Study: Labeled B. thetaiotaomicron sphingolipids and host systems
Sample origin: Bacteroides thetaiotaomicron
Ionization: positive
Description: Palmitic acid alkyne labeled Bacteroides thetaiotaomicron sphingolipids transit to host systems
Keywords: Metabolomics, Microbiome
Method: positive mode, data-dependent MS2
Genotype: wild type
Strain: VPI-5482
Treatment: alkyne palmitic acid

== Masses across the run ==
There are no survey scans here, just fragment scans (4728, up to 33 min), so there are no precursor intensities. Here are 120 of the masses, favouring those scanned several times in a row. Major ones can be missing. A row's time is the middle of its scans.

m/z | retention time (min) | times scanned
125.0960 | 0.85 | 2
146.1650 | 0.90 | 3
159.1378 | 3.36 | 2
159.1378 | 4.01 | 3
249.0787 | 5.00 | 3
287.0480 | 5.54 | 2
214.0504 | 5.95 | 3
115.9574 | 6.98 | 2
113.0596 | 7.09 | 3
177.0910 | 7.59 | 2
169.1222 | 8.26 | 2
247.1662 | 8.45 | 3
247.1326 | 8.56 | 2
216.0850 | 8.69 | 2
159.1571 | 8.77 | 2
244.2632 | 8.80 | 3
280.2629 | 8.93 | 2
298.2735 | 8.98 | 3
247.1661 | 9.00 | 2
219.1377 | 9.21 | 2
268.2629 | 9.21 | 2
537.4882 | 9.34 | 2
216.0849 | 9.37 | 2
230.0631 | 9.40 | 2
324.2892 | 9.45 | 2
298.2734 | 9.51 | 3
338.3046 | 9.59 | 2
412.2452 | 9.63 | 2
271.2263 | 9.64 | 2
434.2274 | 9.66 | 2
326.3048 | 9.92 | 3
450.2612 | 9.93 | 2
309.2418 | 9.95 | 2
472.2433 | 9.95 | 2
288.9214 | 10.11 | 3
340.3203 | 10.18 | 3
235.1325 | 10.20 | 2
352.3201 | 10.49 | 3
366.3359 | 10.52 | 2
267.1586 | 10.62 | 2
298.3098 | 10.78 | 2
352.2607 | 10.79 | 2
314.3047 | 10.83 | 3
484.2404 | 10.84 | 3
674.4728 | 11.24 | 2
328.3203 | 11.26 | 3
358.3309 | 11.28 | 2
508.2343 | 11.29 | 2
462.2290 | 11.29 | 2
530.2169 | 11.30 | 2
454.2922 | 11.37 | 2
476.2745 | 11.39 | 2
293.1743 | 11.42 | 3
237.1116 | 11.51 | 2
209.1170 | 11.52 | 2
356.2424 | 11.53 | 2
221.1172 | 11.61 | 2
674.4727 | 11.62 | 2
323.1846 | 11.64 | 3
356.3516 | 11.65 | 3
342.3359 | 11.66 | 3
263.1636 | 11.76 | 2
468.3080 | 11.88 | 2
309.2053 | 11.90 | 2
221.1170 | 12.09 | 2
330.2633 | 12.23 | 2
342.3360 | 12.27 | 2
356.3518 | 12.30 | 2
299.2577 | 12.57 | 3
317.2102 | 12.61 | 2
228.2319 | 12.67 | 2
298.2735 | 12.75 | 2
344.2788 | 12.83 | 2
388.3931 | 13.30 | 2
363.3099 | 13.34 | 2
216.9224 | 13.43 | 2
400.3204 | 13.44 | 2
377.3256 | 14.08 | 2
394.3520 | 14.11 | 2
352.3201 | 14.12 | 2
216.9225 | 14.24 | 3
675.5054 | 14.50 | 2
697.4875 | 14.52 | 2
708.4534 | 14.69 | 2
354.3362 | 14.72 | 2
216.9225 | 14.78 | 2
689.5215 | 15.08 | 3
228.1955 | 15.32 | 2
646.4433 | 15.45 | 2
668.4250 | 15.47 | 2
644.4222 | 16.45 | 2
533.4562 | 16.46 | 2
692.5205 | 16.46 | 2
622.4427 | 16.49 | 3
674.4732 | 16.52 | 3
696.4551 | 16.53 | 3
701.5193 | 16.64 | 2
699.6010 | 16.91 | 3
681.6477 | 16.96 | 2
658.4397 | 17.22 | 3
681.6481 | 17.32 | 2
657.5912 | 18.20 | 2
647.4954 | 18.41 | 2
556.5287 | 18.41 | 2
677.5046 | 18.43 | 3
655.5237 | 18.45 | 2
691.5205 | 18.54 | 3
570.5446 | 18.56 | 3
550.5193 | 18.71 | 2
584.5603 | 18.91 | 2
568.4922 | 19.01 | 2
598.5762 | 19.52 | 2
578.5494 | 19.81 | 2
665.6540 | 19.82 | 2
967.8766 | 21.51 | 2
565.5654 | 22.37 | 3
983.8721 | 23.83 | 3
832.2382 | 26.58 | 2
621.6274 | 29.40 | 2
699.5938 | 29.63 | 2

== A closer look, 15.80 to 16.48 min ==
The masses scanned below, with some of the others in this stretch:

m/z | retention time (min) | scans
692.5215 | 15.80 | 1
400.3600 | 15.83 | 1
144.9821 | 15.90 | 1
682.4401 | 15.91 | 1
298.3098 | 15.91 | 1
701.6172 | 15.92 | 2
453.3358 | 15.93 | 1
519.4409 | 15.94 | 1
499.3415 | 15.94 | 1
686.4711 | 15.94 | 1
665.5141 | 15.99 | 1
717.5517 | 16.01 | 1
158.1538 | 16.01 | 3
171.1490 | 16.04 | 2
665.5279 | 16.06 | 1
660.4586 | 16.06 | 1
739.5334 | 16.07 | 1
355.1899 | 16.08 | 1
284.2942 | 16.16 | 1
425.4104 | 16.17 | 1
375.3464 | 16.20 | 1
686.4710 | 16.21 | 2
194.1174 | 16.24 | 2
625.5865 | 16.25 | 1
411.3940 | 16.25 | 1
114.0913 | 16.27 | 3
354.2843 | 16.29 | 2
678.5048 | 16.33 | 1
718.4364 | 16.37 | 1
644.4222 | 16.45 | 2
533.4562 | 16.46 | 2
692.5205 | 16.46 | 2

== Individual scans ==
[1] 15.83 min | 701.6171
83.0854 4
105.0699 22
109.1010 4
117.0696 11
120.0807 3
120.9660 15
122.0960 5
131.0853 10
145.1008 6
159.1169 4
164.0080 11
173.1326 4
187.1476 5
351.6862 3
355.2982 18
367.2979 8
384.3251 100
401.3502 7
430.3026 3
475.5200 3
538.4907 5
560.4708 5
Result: Tentative composition C44H81N2O4+.
Assigned peaks: 105.0699 = C8H9+; 117.0696 = C9H9+; 122.0960 = C8H12N+; 131.0853 = C10H11+; 145.1008 = C11H13+; 159.1169 = C12H15+; 173.1326 = C13H17+; 187.1476 = C14H19+; 355.2982 = C25H39O+; 384.3251 = C26H42NO+
Structure candidates for C44H80N2O4 [M+H]+, most likely first: 52% CCCCCCC(O)CCCCCCCCCCC(=O)NCc1cccc(CNC(=O)CCCCCCCCCCC(O)CCCCCC)c1; 48% something else

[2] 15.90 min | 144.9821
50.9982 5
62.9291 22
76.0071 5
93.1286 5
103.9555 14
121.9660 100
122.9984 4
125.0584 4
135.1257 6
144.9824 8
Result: Reads as inorganic or metal-containing ion.

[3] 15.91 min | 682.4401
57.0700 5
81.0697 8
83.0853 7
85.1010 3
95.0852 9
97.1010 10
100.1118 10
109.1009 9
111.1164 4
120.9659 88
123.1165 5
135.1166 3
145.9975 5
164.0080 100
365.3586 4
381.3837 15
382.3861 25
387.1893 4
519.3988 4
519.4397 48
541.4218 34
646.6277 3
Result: [M+Na]+ of PE 30:2, C35H66NO8P.
Assigned peaks: 57.0700 = C4H9+; 81.0697 = C6H9+; 83.0853 = C6H11+; 95.0852 = C7H11+; 97.1010 = C7H13+; 100.1118 = C6H14N+; 109.1009 = C8H13+; 123.1165 = C9H15+; 145.9975 = C2H6NNaO3P+; 164.0080 = C2H8NNaO4P+; 387.1893 = C17H33NaO6P+; 519.4397 = C33H59O4+; 541.4218 = C33H58NaO4+

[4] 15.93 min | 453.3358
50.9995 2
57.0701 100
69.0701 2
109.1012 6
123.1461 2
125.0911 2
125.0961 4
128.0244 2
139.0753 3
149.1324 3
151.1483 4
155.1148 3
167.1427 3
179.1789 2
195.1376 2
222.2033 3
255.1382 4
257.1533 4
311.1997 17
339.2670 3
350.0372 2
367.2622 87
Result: Composition C30H45O3+; not identified further.
Assigned peaks: 57.0701 = C4H9+; 109.1012 = C8H13+; 257.1533 = C17H21O2+; 311.1997 = C21H27O2+; 367.2622 = C25H35O2+ loss of C5H10O

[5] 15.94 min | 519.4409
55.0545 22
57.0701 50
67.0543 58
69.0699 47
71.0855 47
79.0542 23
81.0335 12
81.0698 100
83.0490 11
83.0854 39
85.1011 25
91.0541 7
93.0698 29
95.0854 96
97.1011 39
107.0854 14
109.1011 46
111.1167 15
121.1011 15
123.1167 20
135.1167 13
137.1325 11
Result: Tentative composition C33H59O4+.
Assigned peaks: 55.0545 = C4H7+; 57.0701 = C4H9+; 67.0543 = C5H7+; 69.0699 = C5H9+; 71.0855 = C5H11+; 79.0542 = C6H7+; 81.0335 = C5H5O+; 81.0698 = C6H9+; 83.0490 = C5H7O+; 83.0854 = C6H11+; 85.1011 = C6H13+; 91.0541 = C7H7+; 93.0698 = C7H9+; 95.0854 = C7H11+; 97.1011 = C7H13+; 107.0854 = C8H11+; 109.1011 = C8H13+; 111.1167 = C8H15+; 121.1011 = C9H13+; 123.1167 = C9H15+; 135.1167 = C10H15+; 137.1325 = C10H17+

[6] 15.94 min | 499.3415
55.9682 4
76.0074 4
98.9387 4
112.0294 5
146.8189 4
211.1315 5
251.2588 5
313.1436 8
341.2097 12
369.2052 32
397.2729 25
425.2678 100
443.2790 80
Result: Composition C31H47O5+; not identified further.
Assigned peaks: 313.1436 = C19H21O4+; 341.2097 = C22H29O3+; 369.2052 = C23H29O4+; 397.2729 = C26H37O3+; 425.2678 = C27H37O4+ loss of C4H10O; 443.2790 = C27H39O5+ loss of C4H8

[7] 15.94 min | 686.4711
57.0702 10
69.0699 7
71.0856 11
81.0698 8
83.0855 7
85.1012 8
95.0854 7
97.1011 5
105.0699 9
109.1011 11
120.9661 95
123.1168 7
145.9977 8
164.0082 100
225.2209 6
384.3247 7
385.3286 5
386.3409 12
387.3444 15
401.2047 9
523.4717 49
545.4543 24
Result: C35H70NNaO8P+; most likely C35H70NO8P as [M+Na]+. No structure assigned.
Assigned peaks: 57.0702 = C4H9+; 69.0699 = C5H9+; 71.0856 = C5H11+; 81.0698 = C6H9+; 83.0855 = C6H11+; 85.1012 = C6H13+; 95.0854 = C7H11+; 97.1011 = C7H13+; 105.0699 = C8H9+; 109.1011 = C8H13+; 123.1168 = C9H15+; 145.9977 = C2H6NNaO3P+; 164.0082 = C2H8NNaO4P+; 225.2209 = C15H29O+; 401.2047 = C18H35NaO6P+; 523.4717 = C33H63O4+; 545.4543 = C33H62NaO4+

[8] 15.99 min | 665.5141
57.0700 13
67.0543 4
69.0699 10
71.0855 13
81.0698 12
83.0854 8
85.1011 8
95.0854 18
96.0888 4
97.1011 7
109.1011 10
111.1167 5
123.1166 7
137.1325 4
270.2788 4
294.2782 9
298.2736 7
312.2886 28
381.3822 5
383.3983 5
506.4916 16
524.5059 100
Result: Small ions: 123.1166 C9H15+, 109.1011 C8H13+, 97.1011 C7H13+, 95.0854 C7H11+, 85.1011 C6H13+, 83.0854 C6H11+, 81.0698 C6H9+, 71.0855 C5H11+, 69.0699 C5H9+, 57.0700 C4H9+.

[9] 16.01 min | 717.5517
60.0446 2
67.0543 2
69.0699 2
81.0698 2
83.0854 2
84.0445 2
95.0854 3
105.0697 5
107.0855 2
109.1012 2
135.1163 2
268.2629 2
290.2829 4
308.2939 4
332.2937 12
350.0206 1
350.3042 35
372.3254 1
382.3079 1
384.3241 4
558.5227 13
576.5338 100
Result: Tentatively the lipid PE-Cer 37:2;O3 (C39H77N2O7P, [M+H]+).
Assigned peaks: 105.0697 = C8H9+; 290.2829 = C20H36N+; 332.2937 = C22H38NO+; 350.3042 = C22H40NO2+; 558.5227 = C37H68NO2+; 576.5338 = C37H70NO3+

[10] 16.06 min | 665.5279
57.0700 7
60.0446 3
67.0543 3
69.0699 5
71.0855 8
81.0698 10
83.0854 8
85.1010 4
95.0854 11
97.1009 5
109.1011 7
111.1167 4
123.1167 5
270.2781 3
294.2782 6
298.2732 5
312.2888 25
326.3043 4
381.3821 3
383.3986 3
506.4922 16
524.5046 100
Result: Small ions: 109.1011 C8H13+, 95.0854 C7H11+, 83.0854 C6H11+, 81.0698 C6H9+, 71.0855 C5H11+, 69.0699 C5H9+, 57.0700 C4H9+.

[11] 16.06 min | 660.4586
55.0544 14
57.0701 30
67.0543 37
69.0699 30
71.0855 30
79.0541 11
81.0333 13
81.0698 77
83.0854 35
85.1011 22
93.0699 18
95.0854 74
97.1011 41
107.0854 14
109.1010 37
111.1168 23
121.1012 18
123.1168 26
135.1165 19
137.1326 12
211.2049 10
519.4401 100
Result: PE 30:2, C35H66NO8P, [M+H]+; phosphatidylethanolamine by its class-specific fragments. Sum composition; the individual chains are not resolved.
Assigned peaks: 55.0544 = C4H7+; 57.0701 = C4H9+; 67.0543 = C5H7+; 69.0699 = C5H9+; 71.0855 = C5H11+; 79.0541 = C6H7+; 81.0333 = C5H5O+; 81.0698 = C6H9+; 83.0854 = C6H11+; 85.1011 = C6H13+; 93.0699 = C7H9+; 95.0854 = C7H11+; 97.1011 = C7H13+; 107.0854 = C8H11+; 109.1010 = C8H13+; 111.1168 = C8H15+; 121.1012 = C9H13+; 123.1168 = C9H15+; 135.1165 = C10H15+; 137.1326 = C10H17+; 211.2049 = C14H27O+; 519.4401 = C33H59O4+

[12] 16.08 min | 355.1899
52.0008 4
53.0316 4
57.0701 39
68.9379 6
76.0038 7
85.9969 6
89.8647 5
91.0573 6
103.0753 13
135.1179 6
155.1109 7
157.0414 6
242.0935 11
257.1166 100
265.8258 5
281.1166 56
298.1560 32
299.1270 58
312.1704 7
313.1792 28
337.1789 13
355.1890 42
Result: Composition C22H27O4+; not identified further.
Assigned peaks: 57.0701 = C4H9+; 103.0753 = C5H11O2+; 242.0935 = C15H14O3+•; 257.1166 = C16H17O3+ loss of C6H10O; 281.1166 = C18H17O3+ loss of C4H10O; 298.1560 = C19H22O3+•; 299.1270 = C18H19O4+ loss of C4H8; 313.1792 = C20H25O3+ loss of C2H2O; 337.1789 = C22H25O3+ loss of H2O; 355.1890 = C22H27O4+ precursor

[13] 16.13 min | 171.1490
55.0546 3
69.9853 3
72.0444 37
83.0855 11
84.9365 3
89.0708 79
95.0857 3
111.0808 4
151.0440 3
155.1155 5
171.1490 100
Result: C9H19N2O+; most likely C9H18N2O as [M+H]+. No structure assigned.
Assigned peaks: 72.0444 = C3H6NO+ loss of C6H13N; 83.0855 = C6H11+ loss of C3H8N2O; 89.0708 = C3H9N2O+ loss of C6H10; 111.0808 = C7H11O+ loss of C2H8N2; 171.1490 = C9H19N2O+ precursor
Structure candidates for C9H18N2O [M+H]+, most likely first: 16% 3-Cyclohexyl-1,1-dimethylurea, CN(C)C(=O)NC1CCCCC1; 84% something else

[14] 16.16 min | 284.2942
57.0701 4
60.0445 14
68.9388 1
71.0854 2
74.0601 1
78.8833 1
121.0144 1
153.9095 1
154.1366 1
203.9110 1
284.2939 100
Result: C18H38NO+; most likely C18H37NO as [M+H]+. No structure assigned.
Assigned peaks: 57.0701 = C4H9+; 60.0445 = C2H6NO+; 71.0854 = C5H11+; 74.0601 = C3H8NO+; 284.2939 = C18H38NO+ precursor
Structure candidates for C18H37NO [M+H]+, most likely first: 40% N-hexadecylacetamide, CCCCCCCCCCCCCCCCNC(C)=O; 60% something else

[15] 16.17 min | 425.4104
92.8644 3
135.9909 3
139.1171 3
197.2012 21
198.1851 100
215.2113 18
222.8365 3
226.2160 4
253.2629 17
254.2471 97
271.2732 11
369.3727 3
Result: Tentative composition C26H53N2O2+.
Assigned peaks: 197.2012 = C12H25N2+; 198.1851 = C12H24NO+; 215.2113 = C12H27N2O+; 226.2160 = C14H28NO+; 253.2629 = C16H33N2+; 254.2471 = C16H32NO+; 271.2732 = C16H35N2O+

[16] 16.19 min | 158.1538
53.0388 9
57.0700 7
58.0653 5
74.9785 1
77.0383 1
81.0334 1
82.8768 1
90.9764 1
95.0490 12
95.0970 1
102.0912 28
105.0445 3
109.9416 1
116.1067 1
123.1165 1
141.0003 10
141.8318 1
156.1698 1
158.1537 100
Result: C9H20NO+; most likely C9H19NO as [M+H]+. No structure assigned.
Assigned peaks: 53.0388 = C4H5+; 57.0700 = C4H9+; 58.0653 = C3H8N+; 102.0912 = C5H12NO+ loss of C4H8; 158.1537 = C9H20NO+ precursor

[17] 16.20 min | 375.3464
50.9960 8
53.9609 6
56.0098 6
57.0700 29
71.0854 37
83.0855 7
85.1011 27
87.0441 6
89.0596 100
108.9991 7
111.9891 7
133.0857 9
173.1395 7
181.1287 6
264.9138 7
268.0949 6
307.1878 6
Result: Tentatively 1-[2-[2-(2-butoxyethoxy)ethoxy]ethoxy]dodecane, CCCCCCCCCCCCOCCOCCOCCOCCCC or a related isomer (C22H46O4, [M+H]+).
Assigned peaks: 57.0700 = C4H9+; 71.0854 = C5H11+; 83.0855 = C6H11+; 85.1011 = C6H13+; 87.0441 = C4H7O2+

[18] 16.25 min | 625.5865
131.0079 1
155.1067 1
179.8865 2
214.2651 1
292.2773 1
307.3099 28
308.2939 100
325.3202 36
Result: Tentatively CCCCCCC(O)CCCCCCCCCCC(=O)NCCNC(=O)CCCCCCCCCCC(O)CCCCCC or a related isomer (C38H76N2O4, [M+H]+).
Assigned peaks: 307.3099 = C20H39N2+; 308.2939 = C20H38NO+; 325.3202 = C20H41N2O+

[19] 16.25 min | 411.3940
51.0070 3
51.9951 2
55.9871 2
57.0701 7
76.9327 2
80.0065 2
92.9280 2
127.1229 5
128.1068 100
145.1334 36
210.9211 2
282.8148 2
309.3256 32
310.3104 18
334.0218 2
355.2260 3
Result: C25H51N2O2+; most likely C25H50N2O2 as [M+H]+. No structure assigned. Likely class: Fatty Acyls.
Assigned peaks: 57.0701 = C4H9+; 127.1229 = C7H15N2+; 128.1068 = C7H14NO+; 145.1334 = C7H17N2O+; 309.3256 = C20H41N2+; 310.3104 = C20H40NO+

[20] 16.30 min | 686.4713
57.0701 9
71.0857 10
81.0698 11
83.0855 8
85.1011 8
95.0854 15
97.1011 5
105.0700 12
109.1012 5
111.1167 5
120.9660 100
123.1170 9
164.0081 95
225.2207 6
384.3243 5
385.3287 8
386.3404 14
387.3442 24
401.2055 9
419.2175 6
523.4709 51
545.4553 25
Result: Composition C35H70NNaO8P+; not identified further.
Assigned peaks: 57.0701 = C4H9+; 71.0857 = C5H11+; 81.0698 = C6H9+; 83.0855 = C6H11+; 85.1011 = C6H13+; 95.0854 = C7H11+; 97.1011 = C7H13+; 105.0700 = C8H9+; 109.1012 = C8H13+; 111.1167 = C8H15+; 123.1170 = C9H15+; 164.0081 = C2H8NNaO4P+; 225.2207 = C15H29O+; 401.2055 = C18H35NaO6P+; 419.2175 = C18H37NaO7P+; 523.4709 = C33H63O4+

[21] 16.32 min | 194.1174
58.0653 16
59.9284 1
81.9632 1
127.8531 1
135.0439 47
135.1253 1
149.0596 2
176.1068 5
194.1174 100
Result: Composition C11H16NO2+; not identified further.
Assigned peaks: 58.0653 = C3H8N+; 135.0439 = C8H7O2+ loss of C3H9N; 149.0596 = C9H9O2+ loss of C2H7N; 176.1068 = C11H14NO+ loss of H2O; 194.1174 = C11H16NO2+ precursor

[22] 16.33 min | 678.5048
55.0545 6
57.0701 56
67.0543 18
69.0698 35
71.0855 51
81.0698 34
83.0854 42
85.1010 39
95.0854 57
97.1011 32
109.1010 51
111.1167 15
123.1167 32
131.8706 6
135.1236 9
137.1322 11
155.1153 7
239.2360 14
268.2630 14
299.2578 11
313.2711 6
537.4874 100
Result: [M+H]+ of PE 31:0, C36H72NO8P (rule-based lipid annotation). Only the total of carbons and double bonds is known.
Assigned peaks: 55.0545 = C4H7+; 57.0701 = C4H9+; 67.0543 = C5H7+; 69.0698 = C5H9+; 71.0855 = C5H11+; 81.0698 = C6H9+; 83.0854 = C6H11+; 85.1010 = C6H13+; 95.0854 = C7H11+; 97.1011 = C7H13+; 109.1010 = C8H13+; 111.1167 = C8H15+; 123.1167 = C9H15+; 137.1322 = C10H17+; 239.2360 = C16H31O+; 268.2630 = C17H34NO+; 299.2578 = C18H35O3+; 537.4874 = C34H65O4+

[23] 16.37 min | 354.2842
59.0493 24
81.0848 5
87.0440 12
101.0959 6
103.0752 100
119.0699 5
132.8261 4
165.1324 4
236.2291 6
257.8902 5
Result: C17H40NO6+; most likely C17H36O6 as [M+NH4]+. No structure assigned.
Assigned peaks: 59.0493 = C3H7O+; 87.0440 = C4H7O2+; 101.0959 = C6H13O+; 103.0752 = C5H11O2+; 119.0699 = C5H11O3+
Structure candidates for C17H36O6 [M+NH4]+, most likely first: 24% CCCCOCCOCCOCOCCOCCOCCCC; 76% something else

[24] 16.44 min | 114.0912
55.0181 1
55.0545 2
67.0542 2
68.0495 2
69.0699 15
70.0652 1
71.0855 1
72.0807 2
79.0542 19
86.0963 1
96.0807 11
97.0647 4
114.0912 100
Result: Composition C6H12NO+; not identified further.
Assigned peaks: 55.0181 = C3H3O+ loss of C3H9N; 55.0545 = C4H7+ loss of C2H5NO; 67.0542 = C5H7+ loss of CH5NO; 68.0495 = C4H6N+ loss of C2H6O; 69.0699 = C5H9+ loss of CH3NO; 71.0855 = C5H11+ loss of HNCO; 72.0807 = C4H10N+ loss of C2H2O; 79.0542 = C6H7+ loss of H2O + NH3; 86.0963 = C5H12N+ loss of CO; 96.0807 = C6H10N+ loss of H2O; 97.0647 = C6H9O+ loss of NH3; 114.0912 = C6H12NO+ precursor

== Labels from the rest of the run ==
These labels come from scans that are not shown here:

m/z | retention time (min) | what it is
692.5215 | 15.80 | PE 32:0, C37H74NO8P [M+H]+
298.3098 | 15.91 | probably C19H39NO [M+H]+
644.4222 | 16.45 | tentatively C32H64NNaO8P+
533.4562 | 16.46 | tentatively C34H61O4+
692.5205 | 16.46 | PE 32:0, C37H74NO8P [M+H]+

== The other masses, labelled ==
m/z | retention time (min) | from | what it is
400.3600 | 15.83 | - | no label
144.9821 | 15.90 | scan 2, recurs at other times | probably an inorganic or metal-containing ion (perhaps background, or a peak's tail)
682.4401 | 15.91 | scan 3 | PE 30:2, C35H66NO8P [M+Na]+
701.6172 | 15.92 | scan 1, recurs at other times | tentatively C44H81N2O4+ (perhaps background, or a peak's tail)
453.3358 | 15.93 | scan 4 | C30H45O3+
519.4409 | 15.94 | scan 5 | tentatively C33H59O4+
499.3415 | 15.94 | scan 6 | C31H47O5+
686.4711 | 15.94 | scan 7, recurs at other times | probably C35H70NO8P [M+Na]+ (perhaps background, or a peak's tail)
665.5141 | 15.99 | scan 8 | no label
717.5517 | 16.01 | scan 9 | tentatively PE-Cer 37:2;O3, C39H77N2O7P [M+H]+
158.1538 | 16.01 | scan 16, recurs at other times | probably C9H19NO [M+H]+ (perhaps background, or a peak's tail)
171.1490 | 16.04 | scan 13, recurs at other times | probably C9H18N2O [M+H]+ (perhaps background, or a peak's tail)
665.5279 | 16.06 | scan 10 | no label
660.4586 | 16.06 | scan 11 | PE 30:2, C35H66NO8P [M+H]+
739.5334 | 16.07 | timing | probably [M+Na]+ of the molecule that gives 717.5517 (tentatively PE-Cer 37:2;O3)
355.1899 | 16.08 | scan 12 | C22H27O4+
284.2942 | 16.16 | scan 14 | probably C18H37NO [M+H]+
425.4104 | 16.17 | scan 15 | tentatively C26H53N2O2+
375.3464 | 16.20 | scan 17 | tentatively 1-[2-[2-(2-butoxyethoxy)ethoxy]ethoxy]dodecane or an isomer, C22H46O4 [M+H]+, usually a lab contaminant
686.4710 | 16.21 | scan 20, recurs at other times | C35H70NNaO8P+ (perhaps background, or a peak's tail)
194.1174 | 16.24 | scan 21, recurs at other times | C11H16NO2+ (perhaps background, or a peak's tail)
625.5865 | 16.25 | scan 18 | tentatively CCCCCCC(O)CCCCCCCCCCC(=O)NCCNC(=O)CCCCCCCCCCC(O)CCCCCC or an isomer, C38H76N2O4 [M+H]+, usually a lab contaminant
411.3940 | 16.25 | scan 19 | probably C25H50N2O2 [M+H]+
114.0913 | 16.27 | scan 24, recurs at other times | C6H12NO+ (perhaps background, or a peak's tail)
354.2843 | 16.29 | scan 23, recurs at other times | probably C17H36O6 [M+NH4]+ (perhaps background, or a peak's tail)
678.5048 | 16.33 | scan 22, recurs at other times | PE 31:0, C36H72NO8P [M+H]+ (perhaps background, or a peak's tail)
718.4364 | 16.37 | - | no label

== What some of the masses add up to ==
- At 16.01 min, 2 masses probably come from one molecule, tentatively PE-Cer 37:2;O3 (C39H77N2O7P): 717.5517 [M+H]+ and 739.5334 [M+Na]+.